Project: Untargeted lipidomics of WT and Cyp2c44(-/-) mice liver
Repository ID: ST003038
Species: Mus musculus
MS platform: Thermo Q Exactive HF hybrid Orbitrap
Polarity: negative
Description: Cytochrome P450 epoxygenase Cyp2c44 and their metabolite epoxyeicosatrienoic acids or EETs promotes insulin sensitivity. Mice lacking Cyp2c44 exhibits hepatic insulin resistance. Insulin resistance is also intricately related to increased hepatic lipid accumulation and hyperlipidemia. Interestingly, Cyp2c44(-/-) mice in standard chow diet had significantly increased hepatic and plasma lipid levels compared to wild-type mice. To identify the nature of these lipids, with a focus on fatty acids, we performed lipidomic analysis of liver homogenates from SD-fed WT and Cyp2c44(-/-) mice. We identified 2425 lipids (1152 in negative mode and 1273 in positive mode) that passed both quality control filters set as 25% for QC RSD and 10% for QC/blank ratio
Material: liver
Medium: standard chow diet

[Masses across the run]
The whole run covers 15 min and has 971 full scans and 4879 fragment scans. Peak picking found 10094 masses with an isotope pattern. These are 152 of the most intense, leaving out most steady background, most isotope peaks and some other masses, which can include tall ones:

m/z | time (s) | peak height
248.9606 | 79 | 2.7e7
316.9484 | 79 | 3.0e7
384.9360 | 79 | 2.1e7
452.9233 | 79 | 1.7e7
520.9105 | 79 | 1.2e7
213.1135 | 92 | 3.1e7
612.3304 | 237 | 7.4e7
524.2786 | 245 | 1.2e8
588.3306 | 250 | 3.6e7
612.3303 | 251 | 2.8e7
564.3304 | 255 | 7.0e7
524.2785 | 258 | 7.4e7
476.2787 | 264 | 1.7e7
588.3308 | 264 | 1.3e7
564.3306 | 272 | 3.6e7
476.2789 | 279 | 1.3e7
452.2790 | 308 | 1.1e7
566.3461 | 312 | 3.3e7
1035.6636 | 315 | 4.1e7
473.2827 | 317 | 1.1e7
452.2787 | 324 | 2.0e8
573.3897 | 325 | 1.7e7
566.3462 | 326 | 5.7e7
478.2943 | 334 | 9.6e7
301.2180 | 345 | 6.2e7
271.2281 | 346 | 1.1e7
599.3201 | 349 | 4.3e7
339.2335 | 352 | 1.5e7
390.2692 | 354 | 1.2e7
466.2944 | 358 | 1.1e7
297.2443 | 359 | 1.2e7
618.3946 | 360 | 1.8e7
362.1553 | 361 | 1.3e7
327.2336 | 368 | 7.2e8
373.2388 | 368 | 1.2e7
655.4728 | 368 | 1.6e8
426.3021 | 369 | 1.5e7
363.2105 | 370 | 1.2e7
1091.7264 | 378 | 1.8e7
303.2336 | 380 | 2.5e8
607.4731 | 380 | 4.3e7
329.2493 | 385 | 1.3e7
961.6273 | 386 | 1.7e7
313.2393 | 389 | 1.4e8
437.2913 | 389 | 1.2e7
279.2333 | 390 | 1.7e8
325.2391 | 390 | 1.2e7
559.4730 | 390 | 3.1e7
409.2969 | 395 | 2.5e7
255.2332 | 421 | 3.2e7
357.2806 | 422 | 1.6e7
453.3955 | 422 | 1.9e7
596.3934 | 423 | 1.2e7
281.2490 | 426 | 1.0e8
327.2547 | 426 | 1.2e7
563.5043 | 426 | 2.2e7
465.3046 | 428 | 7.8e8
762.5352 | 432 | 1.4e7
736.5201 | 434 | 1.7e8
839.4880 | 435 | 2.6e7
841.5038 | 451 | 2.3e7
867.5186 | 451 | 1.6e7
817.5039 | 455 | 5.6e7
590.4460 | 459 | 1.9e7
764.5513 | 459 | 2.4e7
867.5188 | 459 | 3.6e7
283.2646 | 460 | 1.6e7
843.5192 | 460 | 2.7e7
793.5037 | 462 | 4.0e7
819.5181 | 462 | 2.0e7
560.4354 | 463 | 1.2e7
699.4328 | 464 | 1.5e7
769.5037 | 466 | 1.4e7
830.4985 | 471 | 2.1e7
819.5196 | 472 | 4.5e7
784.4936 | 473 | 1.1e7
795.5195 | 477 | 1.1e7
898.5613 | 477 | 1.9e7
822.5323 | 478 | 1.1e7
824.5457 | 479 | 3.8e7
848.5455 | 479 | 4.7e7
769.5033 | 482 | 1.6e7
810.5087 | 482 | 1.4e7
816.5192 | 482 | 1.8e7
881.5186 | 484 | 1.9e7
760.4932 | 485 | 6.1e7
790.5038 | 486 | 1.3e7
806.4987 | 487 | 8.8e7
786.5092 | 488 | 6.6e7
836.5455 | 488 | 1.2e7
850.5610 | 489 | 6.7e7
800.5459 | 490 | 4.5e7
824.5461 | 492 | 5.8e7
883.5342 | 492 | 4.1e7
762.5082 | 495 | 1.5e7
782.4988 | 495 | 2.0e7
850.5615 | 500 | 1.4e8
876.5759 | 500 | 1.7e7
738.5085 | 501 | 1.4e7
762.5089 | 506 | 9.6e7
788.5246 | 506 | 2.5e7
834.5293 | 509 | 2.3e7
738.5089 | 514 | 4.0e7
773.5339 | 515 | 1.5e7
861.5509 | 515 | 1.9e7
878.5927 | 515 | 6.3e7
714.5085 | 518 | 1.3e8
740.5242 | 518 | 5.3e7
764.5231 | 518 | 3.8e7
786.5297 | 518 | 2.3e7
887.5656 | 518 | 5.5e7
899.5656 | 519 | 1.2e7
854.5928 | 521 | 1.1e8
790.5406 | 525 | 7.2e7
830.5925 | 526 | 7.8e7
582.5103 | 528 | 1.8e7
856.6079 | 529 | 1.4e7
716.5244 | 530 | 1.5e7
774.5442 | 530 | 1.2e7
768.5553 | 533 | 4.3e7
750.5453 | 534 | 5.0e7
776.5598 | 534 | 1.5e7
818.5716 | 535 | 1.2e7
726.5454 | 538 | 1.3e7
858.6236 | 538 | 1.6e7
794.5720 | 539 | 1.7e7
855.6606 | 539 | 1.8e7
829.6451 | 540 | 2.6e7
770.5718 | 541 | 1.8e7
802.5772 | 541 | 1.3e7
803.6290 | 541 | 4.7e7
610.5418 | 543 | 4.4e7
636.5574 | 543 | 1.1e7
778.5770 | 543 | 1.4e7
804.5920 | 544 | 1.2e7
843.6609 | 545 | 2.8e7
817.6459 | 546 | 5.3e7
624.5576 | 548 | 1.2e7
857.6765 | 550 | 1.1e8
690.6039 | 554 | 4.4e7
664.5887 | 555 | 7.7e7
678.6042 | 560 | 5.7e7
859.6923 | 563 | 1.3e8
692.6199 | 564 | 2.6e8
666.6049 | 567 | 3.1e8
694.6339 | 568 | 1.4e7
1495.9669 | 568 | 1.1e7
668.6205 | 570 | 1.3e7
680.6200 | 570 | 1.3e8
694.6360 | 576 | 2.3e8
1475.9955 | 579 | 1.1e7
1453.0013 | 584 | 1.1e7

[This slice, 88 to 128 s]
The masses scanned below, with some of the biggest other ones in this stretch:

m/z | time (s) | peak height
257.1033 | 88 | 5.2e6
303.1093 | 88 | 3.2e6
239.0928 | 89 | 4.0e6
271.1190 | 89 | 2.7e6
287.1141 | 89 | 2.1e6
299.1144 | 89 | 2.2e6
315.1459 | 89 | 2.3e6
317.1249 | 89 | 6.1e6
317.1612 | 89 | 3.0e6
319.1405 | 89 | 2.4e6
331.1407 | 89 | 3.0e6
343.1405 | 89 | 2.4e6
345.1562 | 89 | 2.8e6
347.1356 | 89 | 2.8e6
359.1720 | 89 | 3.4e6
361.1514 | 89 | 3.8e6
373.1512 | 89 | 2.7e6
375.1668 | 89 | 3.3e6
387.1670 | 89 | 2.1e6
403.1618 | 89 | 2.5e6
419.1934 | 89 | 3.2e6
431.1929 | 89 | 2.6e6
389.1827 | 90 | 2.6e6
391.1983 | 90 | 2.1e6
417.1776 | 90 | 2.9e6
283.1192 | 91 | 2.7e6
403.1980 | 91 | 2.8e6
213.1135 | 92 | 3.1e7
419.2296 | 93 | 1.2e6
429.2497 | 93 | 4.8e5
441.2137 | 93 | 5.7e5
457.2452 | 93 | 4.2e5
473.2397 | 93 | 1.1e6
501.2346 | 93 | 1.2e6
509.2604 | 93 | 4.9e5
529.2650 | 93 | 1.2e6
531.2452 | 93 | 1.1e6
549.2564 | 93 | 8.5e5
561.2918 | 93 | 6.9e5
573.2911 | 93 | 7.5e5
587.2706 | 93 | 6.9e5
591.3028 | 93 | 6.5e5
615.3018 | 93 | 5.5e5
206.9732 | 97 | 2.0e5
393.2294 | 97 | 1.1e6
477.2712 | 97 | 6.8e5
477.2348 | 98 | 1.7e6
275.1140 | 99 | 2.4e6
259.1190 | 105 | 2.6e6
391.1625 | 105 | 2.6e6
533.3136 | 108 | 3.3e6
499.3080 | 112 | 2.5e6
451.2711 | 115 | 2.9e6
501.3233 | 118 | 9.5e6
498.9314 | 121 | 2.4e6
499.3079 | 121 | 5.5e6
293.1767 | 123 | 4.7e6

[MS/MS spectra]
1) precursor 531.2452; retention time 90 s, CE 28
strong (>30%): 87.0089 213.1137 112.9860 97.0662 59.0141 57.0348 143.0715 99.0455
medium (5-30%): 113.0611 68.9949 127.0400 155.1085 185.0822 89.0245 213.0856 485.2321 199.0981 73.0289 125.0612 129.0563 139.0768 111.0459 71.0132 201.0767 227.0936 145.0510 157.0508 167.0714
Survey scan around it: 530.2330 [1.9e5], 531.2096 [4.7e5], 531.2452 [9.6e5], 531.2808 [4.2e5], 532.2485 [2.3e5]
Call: Tentative composition C25H39O12-. This spectrum alone may not be enough to confirm it. Estimated probability 0.81. The spectrum may be mixed.

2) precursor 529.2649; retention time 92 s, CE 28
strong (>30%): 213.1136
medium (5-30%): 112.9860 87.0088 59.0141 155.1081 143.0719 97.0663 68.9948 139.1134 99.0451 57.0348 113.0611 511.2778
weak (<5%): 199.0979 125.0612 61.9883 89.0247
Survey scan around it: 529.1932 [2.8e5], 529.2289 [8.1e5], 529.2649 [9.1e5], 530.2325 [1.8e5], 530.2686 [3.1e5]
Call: Low-mass fragments fit 155.1081 C9H15O2-, 143.0719 C7H11O3-, 97.0663 C6H9O-, 87.0088 C3H3O3-, 59.0141 C2H3O2-. The spectrum may be mixed.

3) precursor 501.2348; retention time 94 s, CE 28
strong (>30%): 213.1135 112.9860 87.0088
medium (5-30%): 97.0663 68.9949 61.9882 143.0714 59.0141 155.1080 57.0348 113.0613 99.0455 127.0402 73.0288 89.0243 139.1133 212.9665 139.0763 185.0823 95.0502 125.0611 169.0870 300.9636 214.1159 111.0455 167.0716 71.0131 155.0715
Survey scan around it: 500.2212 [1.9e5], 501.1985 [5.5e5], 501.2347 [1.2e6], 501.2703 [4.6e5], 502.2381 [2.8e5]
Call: Fragment formulas: 213.1135 C11H17O4-, 87.0088 C3H3O3-. Tentative composition C24H37O11-. Estimated probability 0.63.

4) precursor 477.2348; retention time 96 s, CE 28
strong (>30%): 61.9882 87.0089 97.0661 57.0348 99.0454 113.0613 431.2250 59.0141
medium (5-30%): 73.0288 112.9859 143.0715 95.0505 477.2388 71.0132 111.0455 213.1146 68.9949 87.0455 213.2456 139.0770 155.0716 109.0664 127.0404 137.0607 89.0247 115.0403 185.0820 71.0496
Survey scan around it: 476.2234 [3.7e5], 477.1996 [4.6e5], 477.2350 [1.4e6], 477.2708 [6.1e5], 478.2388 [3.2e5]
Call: Peaks explained: 99.0454 C5H7O2-, 97.0661 C6H9O-, 87.0089 C3H3O3-, 57.0348 C3H5O-. Composition C22H37O11-; not identified further. Estimated probability 0.97.

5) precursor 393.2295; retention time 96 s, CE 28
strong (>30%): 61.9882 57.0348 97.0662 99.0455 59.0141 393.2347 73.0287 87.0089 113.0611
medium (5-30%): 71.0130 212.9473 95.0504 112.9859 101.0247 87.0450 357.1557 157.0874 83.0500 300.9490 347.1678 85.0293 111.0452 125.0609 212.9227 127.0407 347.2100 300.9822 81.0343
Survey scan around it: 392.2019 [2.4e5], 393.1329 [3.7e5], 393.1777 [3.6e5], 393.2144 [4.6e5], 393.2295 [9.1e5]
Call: Low-mass fragments fit 99.0455 C5H7O2-, 97.0662 C6H9O-, 87.0089 C3H3O3-, 59.0141 C2H3O2-, 57.0348 C3H5O-. The spectrum may be mixed.

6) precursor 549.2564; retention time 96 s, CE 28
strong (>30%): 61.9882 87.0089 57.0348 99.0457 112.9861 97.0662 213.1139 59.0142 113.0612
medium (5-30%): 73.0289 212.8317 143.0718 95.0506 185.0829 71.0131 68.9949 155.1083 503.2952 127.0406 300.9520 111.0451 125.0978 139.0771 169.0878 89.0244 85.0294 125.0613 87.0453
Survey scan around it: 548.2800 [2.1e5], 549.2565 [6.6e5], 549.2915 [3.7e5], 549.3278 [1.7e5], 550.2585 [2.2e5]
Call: Tentative composition C25H41O13-. This ion alone may not settle the call. Estimated probability 0.84. The spectrum may be mixed.

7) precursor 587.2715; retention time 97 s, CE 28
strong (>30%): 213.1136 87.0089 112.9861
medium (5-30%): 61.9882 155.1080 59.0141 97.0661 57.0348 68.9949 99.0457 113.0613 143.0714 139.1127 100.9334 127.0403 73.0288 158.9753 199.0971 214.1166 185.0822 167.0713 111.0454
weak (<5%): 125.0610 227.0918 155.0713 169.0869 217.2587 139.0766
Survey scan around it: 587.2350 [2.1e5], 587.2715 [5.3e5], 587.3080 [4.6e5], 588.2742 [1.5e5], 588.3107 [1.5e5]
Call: Low-mass fragments fit 155.1080 C9H15O2-, 97.0661 C6H9O-, 87.0089 C3H3O3-, 59.0141 C2H3O2-, 57.0348 C3H5O-. The spectrum may be mixed.

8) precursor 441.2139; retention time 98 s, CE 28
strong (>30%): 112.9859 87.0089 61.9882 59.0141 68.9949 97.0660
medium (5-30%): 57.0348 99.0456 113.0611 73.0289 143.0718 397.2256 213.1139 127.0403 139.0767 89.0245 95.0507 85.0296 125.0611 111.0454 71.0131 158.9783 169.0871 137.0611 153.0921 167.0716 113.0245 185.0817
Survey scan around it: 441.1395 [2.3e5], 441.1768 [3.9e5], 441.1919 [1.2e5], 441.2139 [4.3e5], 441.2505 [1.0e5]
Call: Tentative composition C22H33O9-. This ion alone may not settle the call. Estimated probability 0.88. The spectrum may be mixed.

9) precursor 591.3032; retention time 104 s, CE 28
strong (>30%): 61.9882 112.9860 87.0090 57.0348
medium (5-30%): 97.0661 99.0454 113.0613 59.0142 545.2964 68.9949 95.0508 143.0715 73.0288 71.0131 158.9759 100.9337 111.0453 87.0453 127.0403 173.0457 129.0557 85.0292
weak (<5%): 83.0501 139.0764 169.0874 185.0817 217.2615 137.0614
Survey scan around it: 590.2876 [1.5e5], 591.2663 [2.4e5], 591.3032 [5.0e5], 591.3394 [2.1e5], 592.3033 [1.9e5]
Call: Fragments: 113.0613 C6H9O2-, 99.0454 C5H7O2-, 97.0661 C6H9O-, 87.0090 C3H3O3-, 59.0142 C2H3O2-, 57.0348 C3H5O-. Tentative composition C28H47O13-. Estimated probability 0.80. The spectrum may be mixed.

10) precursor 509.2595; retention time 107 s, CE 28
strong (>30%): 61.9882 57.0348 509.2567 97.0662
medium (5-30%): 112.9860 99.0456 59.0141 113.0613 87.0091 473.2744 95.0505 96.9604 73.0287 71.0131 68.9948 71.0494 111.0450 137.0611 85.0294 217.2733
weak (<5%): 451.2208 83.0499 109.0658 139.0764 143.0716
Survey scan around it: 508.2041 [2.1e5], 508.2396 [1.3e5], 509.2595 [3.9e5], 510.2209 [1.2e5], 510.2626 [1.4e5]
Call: Low-mass fragments fit 113.0613 C6H9O2-, 99.0456 C5H7O2-, 97.0662 C6H9O-, 59.0141 C2H3O2-, 57.0348 C3H5O-.

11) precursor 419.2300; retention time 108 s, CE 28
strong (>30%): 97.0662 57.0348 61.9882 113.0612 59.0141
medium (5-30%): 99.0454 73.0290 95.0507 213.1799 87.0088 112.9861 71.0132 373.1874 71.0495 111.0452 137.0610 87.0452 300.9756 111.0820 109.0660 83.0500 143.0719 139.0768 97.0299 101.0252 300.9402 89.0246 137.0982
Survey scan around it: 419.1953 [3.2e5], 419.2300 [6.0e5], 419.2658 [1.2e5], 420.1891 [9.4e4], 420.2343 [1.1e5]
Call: Neutral losses: C2H6O to 373.1874. Low-mass fragments fit 113.0612 C6H9O2-, 99.0454 C5H7O2-, 97.0662 C6H9O-, 59.0141 C2H3O2-, 57.0348 C3H5O-. Formula candidates: C21H31N4O5-, score 0.20.

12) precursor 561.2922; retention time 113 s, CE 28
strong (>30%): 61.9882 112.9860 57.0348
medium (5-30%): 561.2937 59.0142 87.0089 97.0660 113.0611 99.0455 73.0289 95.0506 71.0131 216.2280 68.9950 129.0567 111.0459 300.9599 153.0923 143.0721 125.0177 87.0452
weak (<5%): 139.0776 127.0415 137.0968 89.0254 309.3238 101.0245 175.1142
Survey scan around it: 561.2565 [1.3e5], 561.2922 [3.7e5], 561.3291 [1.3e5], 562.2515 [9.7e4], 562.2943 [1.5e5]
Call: Low-mass fragments fit 113.0611 C6H9O2-, 97.0660 C6H9O-, 87.0089 C3H3O3-, 59.0142 C2H3O2-, 57.0348 C3H5O-.

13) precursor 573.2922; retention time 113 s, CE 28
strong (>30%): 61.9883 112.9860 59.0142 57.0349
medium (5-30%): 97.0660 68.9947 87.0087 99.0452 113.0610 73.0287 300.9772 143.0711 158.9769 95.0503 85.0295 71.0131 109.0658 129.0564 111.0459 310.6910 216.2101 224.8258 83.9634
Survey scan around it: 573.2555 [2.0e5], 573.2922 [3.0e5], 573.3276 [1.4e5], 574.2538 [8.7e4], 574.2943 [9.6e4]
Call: Tentative composition C28H45O12-. This ion alone may not settle the call. The spectrum may be mixed.

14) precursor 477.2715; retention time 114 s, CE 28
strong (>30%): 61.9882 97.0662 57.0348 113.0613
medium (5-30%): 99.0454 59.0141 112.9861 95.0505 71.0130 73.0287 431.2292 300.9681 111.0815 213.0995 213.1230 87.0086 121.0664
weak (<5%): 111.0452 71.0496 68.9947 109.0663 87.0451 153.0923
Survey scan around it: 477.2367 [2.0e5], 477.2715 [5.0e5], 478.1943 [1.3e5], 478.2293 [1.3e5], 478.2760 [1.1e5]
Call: Low-mass fragments fit 113.0613 C6H9O2-, 99.0454 C5H7O2-, 97.0662 C6H9O-, 59.0141 C2H3O2-, 57.0348 C3H5O-.

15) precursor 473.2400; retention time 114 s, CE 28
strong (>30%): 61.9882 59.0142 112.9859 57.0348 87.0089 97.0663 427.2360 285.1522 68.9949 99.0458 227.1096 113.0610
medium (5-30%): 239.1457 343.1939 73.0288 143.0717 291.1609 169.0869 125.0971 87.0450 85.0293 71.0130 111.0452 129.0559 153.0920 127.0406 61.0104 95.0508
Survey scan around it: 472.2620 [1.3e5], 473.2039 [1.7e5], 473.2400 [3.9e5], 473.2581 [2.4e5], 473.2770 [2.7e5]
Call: Tentative composition C23H37O10-. Estimated probability 0.81. The spectrum may be mixed.

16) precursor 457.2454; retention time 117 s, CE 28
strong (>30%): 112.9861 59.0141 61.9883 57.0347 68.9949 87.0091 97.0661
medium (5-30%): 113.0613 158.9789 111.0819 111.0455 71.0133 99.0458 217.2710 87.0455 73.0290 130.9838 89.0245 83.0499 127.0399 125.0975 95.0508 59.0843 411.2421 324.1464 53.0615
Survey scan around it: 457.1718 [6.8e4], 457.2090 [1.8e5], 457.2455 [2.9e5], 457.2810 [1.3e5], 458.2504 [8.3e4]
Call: Tentative composition C23H37O9-. This ion alone may not settle the call. Estimated probability 0.55. The spectrum may be mixed.

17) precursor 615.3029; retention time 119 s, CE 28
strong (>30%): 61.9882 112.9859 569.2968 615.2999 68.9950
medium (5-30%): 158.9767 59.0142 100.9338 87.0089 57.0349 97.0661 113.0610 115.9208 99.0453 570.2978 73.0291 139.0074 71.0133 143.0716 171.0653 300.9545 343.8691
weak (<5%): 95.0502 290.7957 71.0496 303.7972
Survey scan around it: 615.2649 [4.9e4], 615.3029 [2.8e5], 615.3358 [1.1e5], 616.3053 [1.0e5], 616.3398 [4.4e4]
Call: Neutral losses: CH2O2 to 569.2968. Tentative composition C30H47O13-. Much of the strong signal is not assigned to this ion.

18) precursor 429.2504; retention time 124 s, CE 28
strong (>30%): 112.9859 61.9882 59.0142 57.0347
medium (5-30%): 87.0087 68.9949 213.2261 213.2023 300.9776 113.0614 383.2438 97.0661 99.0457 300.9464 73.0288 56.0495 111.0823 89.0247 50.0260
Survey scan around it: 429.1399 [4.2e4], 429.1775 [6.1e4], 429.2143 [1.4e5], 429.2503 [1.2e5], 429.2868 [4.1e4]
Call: Tentative composition C22H37O8-. This ion alone may not settle the call. Much of the strong signal is not assigned to this ion. The spectrum may be mixed.

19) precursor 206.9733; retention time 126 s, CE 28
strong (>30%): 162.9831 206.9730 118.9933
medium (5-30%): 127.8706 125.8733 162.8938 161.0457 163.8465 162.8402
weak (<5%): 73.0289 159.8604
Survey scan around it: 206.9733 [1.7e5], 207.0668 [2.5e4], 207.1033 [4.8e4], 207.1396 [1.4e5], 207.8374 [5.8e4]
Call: Likely inorganic or metal-containing ion. Estimated probability 0.80. The spectrum may be mixed.

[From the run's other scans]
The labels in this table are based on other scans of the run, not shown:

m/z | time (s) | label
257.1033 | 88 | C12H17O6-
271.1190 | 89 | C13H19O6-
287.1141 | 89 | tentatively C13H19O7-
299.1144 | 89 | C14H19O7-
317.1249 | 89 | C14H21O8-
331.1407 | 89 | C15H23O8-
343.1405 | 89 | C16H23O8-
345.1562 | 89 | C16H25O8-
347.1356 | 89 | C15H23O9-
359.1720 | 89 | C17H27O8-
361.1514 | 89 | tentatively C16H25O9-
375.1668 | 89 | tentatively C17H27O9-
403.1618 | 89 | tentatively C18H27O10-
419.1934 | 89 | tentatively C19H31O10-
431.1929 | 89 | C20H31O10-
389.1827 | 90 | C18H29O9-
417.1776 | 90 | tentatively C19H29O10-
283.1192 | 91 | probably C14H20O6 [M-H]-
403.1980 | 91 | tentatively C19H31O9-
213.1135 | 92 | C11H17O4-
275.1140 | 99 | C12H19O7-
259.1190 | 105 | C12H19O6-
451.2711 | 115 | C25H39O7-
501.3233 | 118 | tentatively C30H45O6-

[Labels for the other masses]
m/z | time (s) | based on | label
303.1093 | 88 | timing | probably [M+HCOO]- of the molecule that gives 257.1033 (C12H18O6)
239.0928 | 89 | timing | probably [M-H-H2O]- of the molecule that gives 257.1033 (C12H18O6)
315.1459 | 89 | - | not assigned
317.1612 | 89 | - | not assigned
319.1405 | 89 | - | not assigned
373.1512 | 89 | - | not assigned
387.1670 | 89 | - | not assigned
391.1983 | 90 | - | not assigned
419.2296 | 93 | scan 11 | not assigned
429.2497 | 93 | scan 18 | tentatively C22H37O8- (the spectrum may be mixed)
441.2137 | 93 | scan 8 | tentatively C22H33O9- (the spectrum may be mixed)
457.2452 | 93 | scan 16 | tentatively C23H37O9- (the spectrum may be mixed)
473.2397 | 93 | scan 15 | tentatively C23H37O10- (the spectrum may be mixed)
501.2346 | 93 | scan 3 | tentatively C24H37O11-
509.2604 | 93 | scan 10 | not assigned
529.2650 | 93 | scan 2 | not assigned
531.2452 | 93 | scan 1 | tentatively C25H39O12- (the spectrum may be mixed)
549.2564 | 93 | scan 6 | tentatively C25H41O13- (the spectrum may be mixed)
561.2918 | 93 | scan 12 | not assigned
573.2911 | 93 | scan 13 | tentatively C28H45O12- (the spectrum may be mixed)
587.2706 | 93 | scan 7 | not assigned
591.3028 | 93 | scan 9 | tentatively C28H47O13- (the spectrum may be mixed)
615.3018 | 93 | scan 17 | tentatively C30H47O13- (the spectrum may be mixed)
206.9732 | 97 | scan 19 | probably an inorganic or metal-containing ion
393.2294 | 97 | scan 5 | not assigned
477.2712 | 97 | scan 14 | not assigned
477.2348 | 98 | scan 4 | C22H37O11-
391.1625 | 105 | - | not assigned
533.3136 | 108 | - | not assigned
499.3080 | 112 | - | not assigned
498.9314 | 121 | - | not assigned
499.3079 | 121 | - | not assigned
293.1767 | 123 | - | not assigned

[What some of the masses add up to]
- At 88 s, 3 masses probably come from one molecule, C12H18O6: 257.1033 [M-H]-, 303.1093 [M+HCOO]- and 239.0928 [M-H-H2O]-.